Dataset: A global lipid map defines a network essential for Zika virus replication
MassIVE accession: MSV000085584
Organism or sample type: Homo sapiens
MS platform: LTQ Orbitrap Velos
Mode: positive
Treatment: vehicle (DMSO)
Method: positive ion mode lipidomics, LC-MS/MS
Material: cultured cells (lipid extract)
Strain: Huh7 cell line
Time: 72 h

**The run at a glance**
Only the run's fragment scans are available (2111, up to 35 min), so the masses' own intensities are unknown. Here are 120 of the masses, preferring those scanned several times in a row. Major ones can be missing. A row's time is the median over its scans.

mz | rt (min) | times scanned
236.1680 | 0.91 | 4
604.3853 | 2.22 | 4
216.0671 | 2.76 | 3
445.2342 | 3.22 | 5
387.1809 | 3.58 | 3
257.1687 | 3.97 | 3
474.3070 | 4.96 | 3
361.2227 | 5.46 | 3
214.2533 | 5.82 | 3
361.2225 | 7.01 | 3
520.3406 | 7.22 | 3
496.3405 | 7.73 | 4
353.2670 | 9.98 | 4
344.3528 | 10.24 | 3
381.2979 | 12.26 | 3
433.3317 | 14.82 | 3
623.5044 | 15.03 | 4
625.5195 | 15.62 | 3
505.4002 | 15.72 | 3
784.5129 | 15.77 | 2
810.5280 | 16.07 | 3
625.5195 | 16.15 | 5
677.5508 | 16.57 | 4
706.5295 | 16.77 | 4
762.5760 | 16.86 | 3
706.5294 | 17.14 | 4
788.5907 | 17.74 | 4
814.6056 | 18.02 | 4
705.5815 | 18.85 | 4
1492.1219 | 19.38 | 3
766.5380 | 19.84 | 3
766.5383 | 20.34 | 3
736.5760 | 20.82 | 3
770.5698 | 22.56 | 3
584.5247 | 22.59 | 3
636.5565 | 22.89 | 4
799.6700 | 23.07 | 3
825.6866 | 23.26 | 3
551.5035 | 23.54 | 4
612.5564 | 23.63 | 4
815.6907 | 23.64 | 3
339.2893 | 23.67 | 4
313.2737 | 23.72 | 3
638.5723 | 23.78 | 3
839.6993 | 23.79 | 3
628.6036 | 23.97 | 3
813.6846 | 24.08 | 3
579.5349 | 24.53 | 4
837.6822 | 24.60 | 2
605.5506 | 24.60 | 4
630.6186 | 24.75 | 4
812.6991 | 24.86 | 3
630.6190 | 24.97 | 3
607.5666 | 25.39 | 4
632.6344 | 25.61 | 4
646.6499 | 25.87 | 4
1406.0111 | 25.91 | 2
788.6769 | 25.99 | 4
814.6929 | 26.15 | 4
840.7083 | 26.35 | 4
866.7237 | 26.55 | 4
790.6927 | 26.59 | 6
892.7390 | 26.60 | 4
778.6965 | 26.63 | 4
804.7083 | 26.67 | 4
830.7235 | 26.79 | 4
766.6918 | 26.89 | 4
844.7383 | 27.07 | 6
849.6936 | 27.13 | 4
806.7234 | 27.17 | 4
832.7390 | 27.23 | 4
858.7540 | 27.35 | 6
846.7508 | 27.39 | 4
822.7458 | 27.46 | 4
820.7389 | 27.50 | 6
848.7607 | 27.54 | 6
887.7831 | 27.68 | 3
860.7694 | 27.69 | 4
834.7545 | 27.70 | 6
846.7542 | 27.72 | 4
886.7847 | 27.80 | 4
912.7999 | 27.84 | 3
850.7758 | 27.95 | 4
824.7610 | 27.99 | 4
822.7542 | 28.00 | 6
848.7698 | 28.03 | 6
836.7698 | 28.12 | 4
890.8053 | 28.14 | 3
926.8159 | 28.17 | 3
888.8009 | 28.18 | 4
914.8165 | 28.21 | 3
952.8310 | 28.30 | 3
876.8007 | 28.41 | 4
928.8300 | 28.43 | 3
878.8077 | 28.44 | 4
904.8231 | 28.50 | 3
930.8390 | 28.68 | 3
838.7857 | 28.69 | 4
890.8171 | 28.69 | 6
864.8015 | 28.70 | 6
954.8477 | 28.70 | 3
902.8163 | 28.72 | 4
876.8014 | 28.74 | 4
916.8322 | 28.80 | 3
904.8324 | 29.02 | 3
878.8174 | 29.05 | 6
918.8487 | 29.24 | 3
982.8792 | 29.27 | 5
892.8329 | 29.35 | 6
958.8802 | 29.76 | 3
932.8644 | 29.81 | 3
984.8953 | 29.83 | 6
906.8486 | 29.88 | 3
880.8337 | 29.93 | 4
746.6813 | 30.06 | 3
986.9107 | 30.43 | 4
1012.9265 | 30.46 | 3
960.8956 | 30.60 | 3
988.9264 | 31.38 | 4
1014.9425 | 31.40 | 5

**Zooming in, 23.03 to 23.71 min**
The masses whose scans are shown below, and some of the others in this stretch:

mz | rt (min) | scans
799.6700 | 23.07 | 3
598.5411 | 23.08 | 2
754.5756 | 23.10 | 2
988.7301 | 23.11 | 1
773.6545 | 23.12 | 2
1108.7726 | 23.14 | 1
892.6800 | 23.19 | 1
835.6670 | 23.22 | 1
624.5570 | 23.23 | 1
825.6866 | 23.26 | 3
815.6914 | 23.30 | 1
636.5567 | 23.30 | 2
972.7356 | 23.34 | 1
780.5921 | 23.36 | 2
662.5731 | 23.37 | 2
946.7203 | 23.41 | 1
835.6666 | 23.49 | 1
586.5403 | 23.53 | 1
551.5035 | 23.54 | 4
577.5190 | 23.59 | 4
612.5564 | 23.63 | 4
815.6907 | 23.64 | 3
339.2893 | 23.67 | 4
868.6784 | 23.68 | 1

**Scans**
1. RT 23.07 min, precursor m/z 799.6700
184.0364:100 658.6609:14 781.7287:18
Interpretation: Likely the lipid PE-Cer 44:1;O3 (C46H93N2O7P, [M+H-H2O]+).
Assigned peaks: 184.0364 C4H11NO5P+

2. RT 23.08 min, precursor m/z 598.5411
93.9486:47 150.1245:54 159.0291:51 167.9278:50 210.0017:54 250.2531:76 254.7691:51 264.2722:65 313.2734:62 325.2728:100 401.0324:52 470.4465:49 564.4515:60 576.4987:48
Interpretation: Ion formula C36H72NO5+; adduct and structure open.

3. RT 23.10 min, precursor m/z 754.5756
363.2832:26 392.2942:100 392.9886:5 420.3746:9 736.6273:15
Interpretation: Best ion formula, uncertain: C43H81NO7P+.

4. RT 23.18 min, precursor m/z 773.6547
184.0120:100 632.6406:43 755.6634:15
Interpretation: Best ion formula, uncertain: C44H90N2O6P+. This scan alone may not settle the call.

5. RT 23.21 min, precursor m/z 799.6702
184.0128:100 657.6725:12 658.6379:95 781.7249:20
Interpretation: Likely the lipid PE-Cer 44:2;O2 (C46H91N2O6P, [M+H]+). This scan alone may not settle the call.

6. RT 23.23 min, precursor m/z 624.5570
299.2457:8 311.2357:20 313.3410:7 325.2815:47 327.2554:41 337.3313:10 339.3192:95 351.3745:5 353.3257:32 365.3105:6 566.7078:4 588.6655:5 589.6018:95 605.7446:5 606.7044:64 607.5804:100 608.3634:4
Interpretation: Best ion formula, uncertain: C38H74NO5+. Some main peaks are unassigned, so the spectrum may be mixed.

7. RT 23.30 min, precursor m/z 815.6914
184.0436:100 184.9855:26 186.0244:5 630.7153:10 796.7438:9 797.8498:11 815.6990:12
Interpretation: Likely the lipid SM 42:2;O2 (C47H93N2O6P, [M+H]+). What was isolated is the M+2 isotope of that ion.

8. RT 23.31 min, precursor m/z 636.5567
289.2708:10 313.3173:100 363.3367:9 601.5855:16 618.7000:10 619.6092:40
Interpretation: Ion formula C39H74NO5+; adduct and structure open. This scan alone may not settle the call. Some main peaks are unassigned, so the spectrum may be mixed.

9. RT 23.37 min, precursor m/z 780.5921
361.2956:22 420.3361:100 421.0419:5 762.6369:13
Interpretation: Ion formula C45H83NO7P+; adduct and structure open. This scan alone may not settle the call.

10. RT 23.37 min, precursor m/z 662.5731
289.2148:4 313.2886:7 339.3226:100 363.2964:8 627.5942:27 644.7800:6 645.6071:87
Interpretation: Best ion formula, uncertain: C41H76NO5+. This scan alone may not settle the call. Some main peaks are unassigned, so the spectrum may be mixed.

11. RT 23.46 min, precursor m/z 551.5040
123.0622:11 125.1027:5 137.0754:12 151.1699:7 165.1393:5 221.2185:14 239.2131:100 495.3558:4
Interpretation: Ion formula C35H67O4+; adduct and structure open. This scan alone may not settle the call. Some main peaks are unassigned, so the spectrum may be mixed.

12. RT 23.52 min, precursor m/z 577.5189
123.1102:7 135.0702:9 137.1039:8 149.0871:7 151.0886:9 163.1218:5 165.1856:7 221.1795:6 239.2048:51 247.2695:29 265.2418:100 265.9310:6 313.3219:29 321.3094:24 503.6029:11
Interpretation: Ion formula C37H69O4+; adduct and structure open. This scan alone may not settle the call. Some main peaks are unassigned, so the spectrum may be mixed.

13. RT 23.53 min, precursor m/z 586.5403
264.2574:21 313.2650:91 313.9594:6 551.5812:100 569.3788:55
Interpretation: Best ion formula, uncertain: C35H72NO5+. This scan alone may not settle the call. Some main peaks are unassigned, so the spectrum may be mixed.

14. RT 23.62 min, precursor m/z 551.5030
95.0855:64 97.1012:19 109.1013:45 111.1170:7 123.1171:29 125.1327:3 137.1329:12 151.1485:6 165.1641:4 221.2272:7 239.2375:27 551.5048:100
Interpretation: Ion formula C35H67O4+; adduct and structure open.
Assigned peaks: 95.0855 C7H11+; 97.1012 C7H13+; 109.1013 C8H13+; 111.1170 C8H15+; 123.1171 C9H15+; 125.1327 C9H17+; 137.1329 C10H17+; 151.1485 C11H19+; 165.1641 C12H21+; 221.2272 C16H29+; 239.2375 C16H31O+; 551.5048 C35H67O4+ precursor

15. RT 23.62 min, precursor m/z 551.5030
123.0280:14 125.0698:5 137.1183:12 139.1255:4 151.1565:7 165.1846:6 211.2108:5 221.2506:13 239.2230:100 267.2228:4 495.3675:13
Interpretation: Ion formula C35H67O4+; adduct and structure open. This scan alone may not settle the call. Some main peaks are unassigned, so the spectrum may be mixed.

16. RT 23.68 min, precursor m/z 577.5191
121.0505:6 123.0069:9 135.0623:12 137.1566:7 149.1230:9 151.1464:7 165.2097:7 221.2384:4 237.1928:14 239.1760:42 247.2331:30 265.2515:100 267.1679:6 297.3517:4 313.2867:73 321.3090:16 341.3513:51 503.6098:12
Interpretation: Ion formula C37H69O4+; adduct and structure open. This scan alone may not settle the call.

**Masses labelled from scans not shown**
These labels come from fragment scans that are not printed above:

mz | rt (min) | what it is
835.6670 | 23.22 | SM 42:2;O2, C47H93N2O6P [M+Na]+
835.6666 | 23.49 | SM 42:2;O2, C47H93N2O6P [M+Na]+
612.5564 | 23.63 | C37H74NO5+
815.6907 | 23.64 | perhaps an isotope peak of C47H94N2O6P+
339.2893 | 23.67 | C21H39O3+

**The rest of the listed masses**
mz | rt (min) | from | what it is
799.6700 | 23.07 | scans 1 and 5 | likely PE-Cer 44:1;O3, C46H93N2O7P [M+H-H2O]+
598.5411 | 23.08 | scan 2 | probably C36H72NO5+
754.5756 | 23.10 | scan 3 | tentatively C43H81NO7P+
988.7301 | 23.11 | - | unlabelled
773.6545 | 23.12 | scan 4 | tentatively C44H90N2O6P+
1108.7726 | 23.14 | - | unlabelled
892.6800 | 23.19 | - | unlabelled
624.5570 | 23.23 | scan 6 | tentatively C38H74NO5+ (the spectrum may be mixed)
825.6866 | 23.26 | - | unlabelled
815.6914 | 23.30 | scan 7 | perhaps an isotope peak of C47H94N2O6P+
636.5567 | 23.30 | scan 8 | probably C39H74NO5+ (the spectrum may be mixed)
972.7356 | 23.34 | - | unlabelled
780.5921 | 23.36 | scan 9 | probably C45H83NO7P+
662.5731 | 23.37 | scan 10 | tentatively C41H76NO5+ (the spectrum may be mixed)
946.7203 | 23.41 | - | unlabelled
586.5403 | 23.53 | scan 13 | tentatively C35H72NO5+ (the spectrum may be mixed)
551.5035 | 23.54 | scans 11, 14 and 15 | probably C35H67O4+ (the spectrum may be mixed)
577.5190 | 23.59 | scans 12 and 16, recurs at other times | probably C37H69O4+ (the spectrum may be mixed) (perhaps background, or a peak's tail)
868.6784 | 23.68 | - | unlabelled